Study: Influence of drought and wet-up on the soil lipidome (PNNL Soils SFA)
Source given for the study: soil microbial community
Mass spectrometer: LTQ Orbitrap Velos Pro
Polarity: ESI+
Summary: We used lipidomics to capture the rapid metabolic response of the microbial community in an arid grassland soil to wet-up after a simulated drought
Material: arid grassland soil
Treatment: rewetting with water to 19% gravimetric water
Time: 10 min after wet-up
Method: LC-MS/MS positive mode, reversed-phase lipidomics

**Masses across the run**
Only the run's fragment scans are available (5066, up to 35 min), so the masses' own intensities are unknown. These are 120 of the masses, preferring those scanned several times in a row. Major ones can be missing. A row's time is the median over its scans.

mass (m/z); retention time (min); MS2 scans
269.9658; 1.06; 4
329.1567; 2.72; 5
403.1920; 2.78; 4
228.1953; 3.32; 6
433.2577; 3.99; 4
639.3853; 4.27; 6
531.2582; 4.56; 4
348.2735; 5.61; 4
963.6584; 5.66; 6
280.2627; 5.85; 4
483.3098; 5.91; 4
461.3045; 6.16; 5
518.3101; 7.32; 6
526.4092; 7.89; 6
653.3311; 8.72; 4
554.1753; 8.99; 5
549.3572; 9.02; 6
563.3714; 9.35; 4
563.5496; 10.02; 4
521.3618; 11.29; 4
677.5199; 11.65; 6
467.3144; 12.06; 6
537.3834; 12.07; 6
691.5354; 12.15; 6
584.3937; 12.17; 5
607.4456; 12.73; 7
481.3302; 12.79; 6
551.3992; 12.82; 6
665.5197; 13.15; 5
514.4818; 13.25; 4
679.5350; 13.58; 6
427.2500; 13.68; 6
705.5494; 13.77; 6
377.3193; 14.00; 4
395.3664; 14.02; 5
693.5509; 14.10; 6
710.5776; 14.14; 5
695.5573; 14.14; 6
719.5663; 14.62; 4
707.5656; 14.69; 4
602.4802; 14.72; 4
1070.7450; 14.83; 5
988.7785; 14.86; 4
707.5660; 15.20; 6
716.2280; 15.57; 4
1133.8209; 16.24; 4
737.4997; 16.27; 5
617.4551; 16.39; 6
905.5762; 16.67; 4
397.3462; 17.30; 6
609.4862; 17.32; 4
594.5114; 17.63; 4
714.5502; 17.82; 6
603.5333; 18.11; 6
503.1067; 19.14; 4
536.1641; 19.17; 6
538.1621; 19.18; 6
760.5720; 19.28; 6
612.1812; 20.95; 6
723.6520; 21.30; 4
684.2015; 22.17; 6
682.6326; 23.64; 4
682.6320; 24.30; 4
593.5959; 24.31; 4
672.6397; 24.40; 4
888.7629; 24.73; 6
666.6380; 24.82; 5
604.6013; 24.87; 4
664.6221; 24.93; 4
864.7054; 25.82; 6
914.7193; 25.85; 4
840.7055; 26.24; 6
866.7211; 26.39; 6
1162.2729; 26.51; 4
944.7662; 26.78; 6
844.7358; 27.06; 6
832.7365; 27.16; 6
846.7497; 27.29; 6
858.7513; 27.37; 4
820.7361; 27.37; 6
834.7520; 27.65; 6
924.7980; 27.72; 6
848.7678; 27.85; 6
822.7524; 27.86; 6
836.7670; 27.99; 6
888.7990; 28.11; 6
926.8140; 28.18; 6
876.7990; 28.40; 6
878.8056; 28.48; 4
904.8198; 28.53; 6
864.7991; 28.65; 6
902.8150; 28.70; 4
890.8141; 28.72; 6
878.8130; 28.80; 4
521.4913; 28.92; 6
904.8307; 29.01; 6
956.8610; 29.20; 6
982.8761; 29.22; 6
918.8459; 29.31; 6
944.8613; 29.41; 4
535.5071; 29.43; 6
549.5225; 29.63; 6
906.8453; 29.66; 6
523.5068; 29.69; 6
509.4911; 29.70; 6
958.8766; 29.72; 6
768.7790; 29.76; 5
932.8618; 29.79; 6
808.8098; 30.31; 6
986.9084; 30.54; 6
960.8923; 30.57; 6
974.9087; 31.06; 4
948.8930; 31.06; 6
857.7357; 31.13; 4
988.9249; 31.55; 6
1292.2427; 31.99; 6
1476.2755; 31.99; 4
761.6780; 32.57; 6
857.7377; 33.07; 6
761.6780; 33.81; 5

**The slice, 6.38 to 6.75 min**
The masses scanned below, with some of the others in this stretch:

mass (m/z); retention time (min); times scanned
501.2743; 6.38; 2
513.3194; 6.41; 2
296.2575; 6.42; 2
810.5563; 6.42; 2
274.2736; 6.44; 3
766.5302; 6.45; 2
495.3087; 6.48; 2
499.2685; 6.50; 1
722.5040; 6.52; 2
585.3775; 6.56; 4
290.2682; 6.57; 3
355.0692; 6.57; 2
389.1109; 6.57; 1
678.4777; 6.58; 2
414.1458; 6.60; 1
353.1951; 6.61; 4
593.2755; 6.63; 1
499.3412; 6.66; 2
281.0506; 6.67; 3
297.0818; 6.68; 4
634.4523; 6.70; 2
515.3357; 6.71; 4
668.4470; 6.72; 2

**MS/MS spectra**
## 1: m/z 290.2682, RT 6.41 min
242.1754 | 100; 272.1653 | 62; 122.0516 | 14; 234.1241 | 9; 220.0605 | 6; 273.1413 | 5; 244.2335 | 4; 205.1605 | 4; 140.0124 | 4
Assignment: Best ion formula, uncertain: C16H36NO3+. Much of the strong signal is not assigned to this ion.

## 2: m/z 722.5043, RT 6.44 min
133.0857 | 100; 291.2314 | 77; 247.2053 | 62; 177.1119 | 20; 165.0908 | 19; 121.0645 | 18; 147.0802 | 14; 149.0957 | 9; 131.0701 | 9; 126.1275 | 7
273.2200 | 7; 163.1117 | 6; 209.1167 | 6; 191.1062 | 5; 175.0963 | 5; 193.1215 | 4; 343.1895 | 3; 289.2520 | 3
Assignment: Assigned product ions: 291.2314 C19H31O2+, 247.2053 C17H27O+, 133.0857 C6H13O3+. Ion formula C37H72NO12+; adduct and structure open.

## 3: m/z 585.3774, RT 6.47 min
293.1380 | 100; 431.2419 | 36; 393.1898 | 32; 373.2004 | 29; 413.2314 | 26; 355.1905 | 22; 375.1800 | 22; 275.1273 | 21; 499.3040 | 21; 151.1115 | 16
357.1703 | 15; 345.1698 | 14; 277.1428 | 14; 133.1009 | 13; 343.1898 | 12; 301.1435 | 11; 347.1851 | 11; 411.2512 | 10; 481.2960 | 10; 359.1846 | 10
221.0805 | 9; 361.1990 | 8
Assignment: Assigned product ions: 431.2419 C25H35O6+, 393.1898 C21H29O7+, 293.1380 C16H21O5+. Likely formula C35H52O7 ([M+H]+, ion C35H53O7+).

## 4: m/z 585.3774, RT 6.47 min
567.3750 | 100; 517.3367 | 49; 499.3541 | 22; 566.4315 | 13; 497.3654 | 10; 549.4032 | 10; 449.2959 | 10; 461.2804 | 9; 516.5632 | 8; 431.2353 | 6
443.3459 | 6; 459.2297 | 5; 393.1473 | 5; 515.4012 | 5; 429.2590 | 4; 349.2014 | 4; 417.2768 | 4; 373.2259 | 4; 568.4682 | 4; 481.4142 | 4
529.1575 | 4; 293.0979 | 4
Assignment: Ion formula C35H53O7+; adduct and structure open. A better scan would help confirm this.

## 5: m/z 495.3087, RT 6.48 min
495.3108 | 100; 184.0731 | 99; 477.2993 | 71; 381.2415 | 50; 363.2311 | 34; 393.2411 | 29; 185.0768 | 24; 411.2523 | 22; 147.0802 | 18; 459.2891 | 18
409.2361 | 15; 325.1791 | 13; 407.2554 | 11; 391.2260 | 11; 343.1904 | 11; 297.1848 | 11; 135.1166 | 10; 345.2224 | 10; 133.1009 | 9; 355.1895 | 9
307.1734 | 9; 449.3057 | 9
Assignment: Fragment formulas: 477.2993 C31H41O4+, 381.2415 C25H33O3+. The ion is best explained as C31H43O5+.

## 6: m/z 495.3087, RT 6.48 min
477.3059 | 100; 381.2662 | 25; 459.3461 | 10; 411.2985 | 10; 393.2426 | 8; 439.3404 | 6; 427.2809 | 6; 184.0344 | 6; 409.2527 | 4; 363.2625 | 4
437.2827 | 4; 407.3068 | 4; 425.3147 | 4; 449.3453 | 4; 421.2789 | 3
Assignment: Ion formula C31H43O5+; adduct and structure open. This ion alone may not settle the call. Much of the strong signal is not assigned to this ion.

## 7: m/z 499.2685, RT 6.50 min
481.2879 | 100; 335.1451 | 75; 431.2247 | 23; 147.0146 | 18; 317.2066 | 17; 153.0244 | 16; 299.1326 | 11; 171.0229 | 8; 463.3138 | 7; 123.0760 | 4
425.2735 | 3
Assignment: Best ion formula, uncertain: C29H39O7+. A better scan would help confirm this. Much of the strong signal is not assigned to this ion.

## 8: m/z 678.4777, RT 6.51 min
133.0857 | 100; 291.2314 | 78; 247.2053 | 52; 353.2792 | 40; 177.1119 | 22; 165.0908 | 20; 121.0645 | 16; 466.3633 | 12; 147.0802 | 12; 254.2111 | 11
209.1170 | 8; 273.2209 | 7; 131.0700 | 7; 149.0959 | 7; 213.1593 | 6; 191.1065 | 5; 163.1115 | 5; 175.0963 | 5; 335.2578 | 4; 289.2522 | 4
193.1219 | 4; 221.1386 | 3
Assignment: Assigned ions: 291.2314 C19H31O2+, 247.2053 C17H27O+, 177.1119 C8H17O4+, 165.0908 C10H13O2+, 133.0857 C6H13O3+, 121.0645 C8H9O+. [M+NH4]+ of C35H64O11; a weak lead is CCCCCCCCCc1ccc(OCCOCCOCCOCCOCCOCCOCCOCCOCCOCCO)cc1 or something close to it.
Possible structures for C35H64O11 [M+NH4]+ (probability):
- CCCCCCCCCc1ccc(OCCOCCOCCOCCOCCOCCOCCOCCOCCOCCO)cc1: 0.34
- CC(C)CC(C)CC(C)c1ccc(OCCOCCOCCOCCOCCOCCOCCOCCOCCOCCO)cc1: 0.06
- CCC(C)CCC(CC)c1ccc(OCCOCCOCCOCCOCCOCCOCCOCCOCCOCCO)cc1: 0.06
- CCCCCCC(C)(C)c1ccc(OCCOCCOCCOCCOCCOCCOCCOCCOCCOCCO)cc1: 0.04
- CC(C)CCCCCCc1ccc(OCCOCCOCCOCCOCCOCCOCCOCCOCCOCCO)cc1: 0.03
- not listed: 0.47

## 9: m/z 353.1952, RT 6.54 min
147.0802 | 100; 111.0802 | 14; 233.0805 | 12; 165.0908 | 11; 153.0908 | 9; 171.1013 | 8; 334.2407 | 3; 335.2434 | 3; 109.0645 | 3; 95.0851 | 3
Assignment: Fragments: 165.0908 C10H13O2+, 147.0802 C10H11O+, 111.0802 C7H11O+. Likely formula C19H28O6 ([M+H]+, ion C19H29O6+).

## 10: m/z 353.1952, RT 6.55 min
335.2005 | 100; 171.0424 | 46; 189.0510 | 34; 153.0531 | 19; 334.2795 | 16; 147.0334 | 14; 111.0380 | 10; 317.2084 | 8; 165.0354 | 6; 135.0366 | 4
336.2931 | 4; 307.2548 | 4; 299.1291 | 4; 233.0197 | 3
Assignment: Ion formula C19H29O6+; adduct and structure open. A better scan would help confirm this. Much of the strong signal is not assigned to this ion.

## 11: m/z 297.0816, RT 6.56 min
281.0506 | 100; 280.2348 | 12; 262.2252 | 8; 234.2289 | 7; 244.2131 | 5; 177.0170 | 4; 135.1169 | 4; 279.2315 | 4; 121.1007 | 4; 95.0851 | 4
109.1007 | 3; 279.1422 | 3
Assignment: Fragment formulas: 281.0506 C11H9F3N2NaO2+, 121.1007 C9H13+. Tentatively Fluzinamide, CNC(=O)N1CC(Oc2cccc(C(F)(F)F)c2)C1 (C12H13F3N2O2, [M+Na]+).
Possible structures for C12H13F3N2O2 [M+Na]+ (probability):
- Fluzinamide, CNC(=O)N1CC(Oc2cccc(C(F)(F)F)c2)C1: 0.56
- not listed: 0.44

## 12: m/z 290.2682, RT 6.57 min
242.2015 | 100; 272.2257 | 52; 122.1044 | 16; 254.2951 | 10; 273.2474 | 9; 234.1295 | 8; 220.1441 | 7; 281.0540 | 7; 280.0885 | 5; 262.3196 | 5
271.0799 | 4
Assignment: Best ion formula, uncertain: C16H36NO3+. Much of the strong signal is not assigned to this ion.

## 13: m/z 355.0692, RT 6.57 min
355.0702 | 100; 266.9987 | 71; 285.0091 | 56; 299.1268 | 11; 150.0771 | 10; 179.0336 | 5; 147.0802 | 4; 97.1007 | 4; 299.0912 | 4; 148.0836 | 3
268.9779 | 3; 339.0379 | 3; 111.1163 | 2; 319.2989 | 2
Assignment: Likely siloxane background ion.

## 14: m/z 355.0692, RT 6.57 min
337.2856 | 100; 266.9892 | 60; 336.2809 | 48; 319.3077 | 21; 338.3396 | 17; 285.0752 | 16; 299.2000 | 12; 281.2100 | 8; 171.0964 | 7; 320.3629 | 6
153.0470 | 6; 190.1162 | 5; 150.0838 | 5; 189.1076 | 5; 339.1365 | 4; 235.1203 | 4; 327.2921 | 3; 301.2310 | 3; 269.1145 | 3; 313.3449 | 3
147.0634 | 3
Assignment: Likely siloxane background ion. A better scan would help confirm this.

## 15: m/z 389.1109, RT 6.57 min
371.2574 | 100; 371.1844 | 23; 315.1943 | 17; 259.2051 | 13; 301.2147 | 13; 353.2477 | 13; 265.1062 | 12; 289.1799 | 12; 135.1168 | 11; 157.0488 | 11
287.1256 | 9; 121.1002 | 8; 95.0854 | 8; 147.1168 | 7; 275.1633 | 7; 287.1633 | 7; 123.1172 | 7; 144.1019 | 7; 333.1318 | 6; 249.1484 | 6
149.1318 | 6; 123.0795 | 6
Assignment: By mass alone: 147.1168 C11H15+, 135.1168 C10H15+, 123.1172 C9H15+, 121.1002 C9H13+, 95.0854 C7H11+. No formula scored well. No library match.

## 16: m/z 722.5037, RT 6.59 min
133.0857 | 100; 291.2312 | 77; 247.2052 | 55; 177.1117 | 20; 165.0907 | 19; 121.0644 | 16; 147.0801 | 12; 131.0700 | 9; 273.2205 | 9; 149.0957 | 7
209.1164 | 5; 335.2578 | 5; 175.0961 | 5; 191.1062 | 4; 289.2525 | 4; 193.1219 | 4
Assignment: Fragments: 291.2312 C19H31O2+, 247.2052 C17H27O+, 133.0857 C6H13O3+. [M+NH4]+ of C37H68O12; a weak lead is CCCCCCCCCc1ccc(OCCOCCOCCOCCOCCOCCOCCOCCOCCOCCOCCO)cc1 or something close to it.
Possible structures for C37H68O12 [M+NH4]+ (probability):
- CCCCCCCCCc1ccc(OCCOCCOCCOCCOCCOCCOCCOCCOCCOCCOCCO)cc1: 0.39
- CCCCCCC(C)(C)c1ccc(OCCOCCOCCOCCOCCOCCOCCOCCOCCOCCOCCO)cc1: 0.05
- CCC(C)CCC(CC)c1ccc(OCCOCCOCCOCCOCCOCCOCCOCCOCCOCCOCCO)cc1: 0.05
- CCCCCC(C)(CC)c1ccc(OCCOCCOCCOCCOCCOCCOCCOCCOCCOCCOCCO)cc1: 0.04
- not listed: 0.47

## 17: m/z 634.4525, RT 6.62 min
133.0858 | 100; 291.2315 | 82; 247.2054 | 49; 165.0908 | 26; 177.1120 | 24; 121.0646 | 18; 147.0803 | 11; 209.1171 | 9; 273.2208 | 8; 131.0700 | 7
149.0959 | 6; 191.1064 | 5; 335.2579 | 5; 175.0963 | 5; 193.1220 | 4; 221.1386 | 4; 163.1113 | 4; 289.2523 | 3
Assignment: Fragment formulas: 291.2315 C19H31O2+, 247.2054 C17H27O+, 177.1120 C8H17O4+, 165.0908 C10H13O2+, 133.0858 C6H13O3+, 121.0646 C8H9O+. Tentatively Nonoxynol-9, CCCCCCCCCc1ccc(OCCOCCOCCOCCOCCOCCOCCOCCOCCO)cc1 (C33H60O10, [M+NH4]+).
Possible structures for C33H60O10 [M+NH4]+ (probability):
- Nonoxynol-9, CCCCCCCCCc1ccc(OCCOCCOCCOCCOCCOCCOCCOCCOCCO)cc1: 0.52
- CCC(C)CCC(CC)c1ccc(OCCOCCOCCOCCOCCOCCOCCOCCOCCO)cc1: 0.07
- CCC(C)CC(C)(CC)c1ccc(OCCOCCOCCOCCOCCOCCOCCOCCOCCO)cc1: 0.06
- CCCCCCC(C)(C)c1ccc(OCCOCCOCCOCCOCCOCCOCCOCCOCCO)cc1: 0.05
- not listed: 0.30

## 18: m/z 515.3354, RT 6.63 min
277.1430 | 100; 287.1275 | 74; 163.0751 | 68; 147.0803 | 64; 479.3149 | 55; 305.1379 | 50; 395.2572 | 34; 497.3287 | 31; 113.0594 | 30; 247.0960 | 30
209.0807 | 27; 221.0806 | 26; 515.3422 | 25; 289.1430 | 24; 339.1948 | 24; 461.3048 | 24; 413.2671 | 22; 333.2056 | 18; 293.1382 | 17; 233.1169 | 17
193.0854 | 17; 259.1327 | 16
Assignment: Fragments: 287.1275 C17H19O4+, 277.1430 C16H21O4+, 163.0751 C10H11O2+. Ion formula C31H47O6+; adduct and structure open.

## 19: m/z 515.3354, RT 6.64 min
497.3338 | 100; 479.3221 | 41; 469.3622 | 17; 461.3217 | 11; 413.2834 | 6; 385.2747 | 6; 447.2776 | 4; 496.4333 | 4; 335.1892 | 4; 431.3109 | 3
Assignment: Best ion formula, uncertain: C31H47O6+. A better scan would help confirm this. Much of the strong signal is not assigned to this ion.

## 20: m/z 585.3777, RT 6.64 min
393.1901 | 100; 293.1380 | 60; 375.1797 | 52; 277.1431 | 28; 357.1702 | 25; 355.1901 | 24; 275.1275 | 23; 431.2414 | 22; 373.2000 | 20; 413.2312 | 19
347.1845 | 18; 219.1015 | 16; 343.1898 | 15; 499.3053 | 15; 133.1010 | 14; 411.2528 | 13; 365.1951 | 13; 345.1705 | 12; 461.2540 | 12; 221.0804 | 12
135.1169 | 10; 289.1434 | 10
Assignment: Assigned product ions: 393.1901 C21H29O7+, 375.1797 C21H27O6+, 293.1380 C16H21O5+. Likely formula C35H52O7 ([M+H]+, ion C35H53O7+).

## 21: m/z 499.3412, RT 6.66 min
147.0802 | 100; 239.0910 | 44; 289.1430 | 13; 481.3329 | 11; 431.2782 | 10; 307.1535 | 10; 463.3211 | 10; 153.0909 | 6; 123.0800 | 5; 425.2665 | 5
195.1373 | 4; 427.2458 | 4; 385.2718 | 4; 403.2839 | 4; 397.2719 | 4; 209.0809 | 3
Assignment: Fragments: 289.1430 C17H21O4+, 239.0910 C12H15O5+, 147.0802 C10H11O+. Best ion formula, uncertain: C31H47O5+.

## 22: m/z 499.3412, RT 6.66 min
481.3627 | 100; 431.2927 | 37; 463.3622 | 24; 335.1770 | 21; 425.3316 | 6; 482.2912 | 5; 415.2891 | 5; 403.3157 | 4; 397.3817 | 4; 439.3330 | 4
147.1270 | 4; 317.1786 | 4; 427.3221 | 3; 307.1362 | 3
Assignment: Best ion formula, uncertain: C31H47O5+. A better scan would help confirm this. Much of the strong signal is not assigned to this ion.

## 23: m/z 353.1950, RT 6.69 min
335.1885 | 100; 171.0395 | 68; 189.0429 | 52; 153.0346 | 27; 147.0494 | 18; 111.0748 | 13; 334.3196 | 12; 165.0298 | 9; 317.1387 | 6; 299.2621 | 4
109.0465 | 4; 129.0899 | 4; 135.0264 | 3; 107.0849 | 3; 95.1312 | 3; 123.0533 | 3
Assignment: Ion formula C19H29O6+; adduct and structure open. A better scan would help confirm this. Much of the strong signal is not assigned to this ion.

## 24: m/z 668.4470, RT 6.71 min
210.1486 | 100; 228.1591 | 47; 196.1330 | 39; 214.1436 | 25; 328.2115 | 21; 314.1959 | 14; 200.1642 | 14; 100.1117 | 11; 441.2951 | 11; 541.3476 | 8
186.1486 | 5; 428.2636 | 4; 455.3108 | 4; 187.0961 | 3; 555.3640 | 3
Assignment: Assigned product ions: 328.2115 C17H30NO5+, 314.1959 C16H28NO5+, 228.1591 C12H22NO3+, 214.1436 C11H20NO3+, 210.1486 C12H20NO2+, 196.1330 C11H18NO2+. [M+H]+ of C35H61N3O9; a weak lead is CCC(C)C1C(=O)OC(C(C)C)C(=O)N(C)C(CC(C)C)C(=O)OC(C(C)C)C(=O)N(C)C(C(C)C)C(=O)OC(C(C)C)C(=O)N1C or something close to it.

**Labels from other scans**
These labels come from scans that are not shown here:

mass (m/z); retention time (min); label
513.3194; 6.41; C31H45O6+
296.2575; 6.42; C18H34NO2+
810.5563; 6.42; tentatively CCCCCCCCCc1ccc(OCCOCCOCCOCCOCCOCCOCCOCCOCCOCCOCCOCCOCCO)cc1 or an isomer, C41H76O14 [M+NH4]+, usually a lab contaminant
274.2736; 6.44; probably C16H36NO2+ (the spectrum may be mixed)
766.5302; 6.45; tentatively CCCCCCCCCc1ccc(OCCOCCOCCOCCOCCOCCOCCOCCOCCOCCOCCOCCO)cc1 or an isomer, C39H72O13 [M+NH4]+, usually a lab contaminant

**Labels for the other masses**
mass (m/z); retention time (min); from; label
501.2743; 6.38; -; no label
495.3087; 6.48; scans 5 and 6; C31H43O5+
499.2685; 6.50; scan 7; tentatively C29H39O7+ (the spectrum may be mixed)
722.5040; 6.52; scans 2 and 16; tentatively CCCCCCCCCc1ccc(OCCOCCOCCOCCOCCOCCOCCOCCOCCOCCOCCO)cc1 or an isomer, C37H68O12 [M+NH4]+, usually a lab contaminant
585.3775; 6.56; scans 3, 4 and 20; probably C35H52O7 [M+H]+
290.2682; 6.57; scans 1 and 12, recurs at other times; tentatively C16H36NO3+ (the spectrum may be mixed) (perhaps background, or a peak's tail)
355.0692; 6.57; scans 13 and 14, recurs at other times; probably a siloxane background ion (perhaps background, or a peak's tail)
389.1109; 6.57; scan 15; no label
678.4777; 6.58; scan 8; tentatively CCCCCCCCCc1ccc(OCCOCCOCCOCCOCCOCCOCCOCCOCCOCCO)cc1 or an isomer, C35H64O11 [M+NH4]+, usually a lab contaminant
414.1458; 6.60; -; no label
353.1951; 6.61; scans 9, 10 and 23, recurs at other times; probably C19H28O6 [M+H]+ (perhaps background, or a peak's tail)
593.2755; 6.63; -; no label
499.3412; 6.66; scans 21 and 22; tentatively C31H47O5+
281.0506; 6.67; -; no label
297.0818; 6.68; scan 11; tentatively Fluzinamide, C12H13F3N2O2 [M+Na]+
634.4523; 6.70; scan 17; tentatively Nonoxynol-9, C33H60O10 [M+NH4]+, usually a lab contaminant
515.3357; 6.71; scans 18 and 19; C31H47O6+
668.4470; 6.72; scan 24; tentatively CCC(C)C1C(=O)OC(C(C)C)C(=O)N(C)C(CC(C)C)C(=O)OC(C(C)C)C(=O)N(C)C(C(C)C)C(=O)OC(C(C)C)C(=O)N1C or an isomer, C35H61N3O9 [M+H]+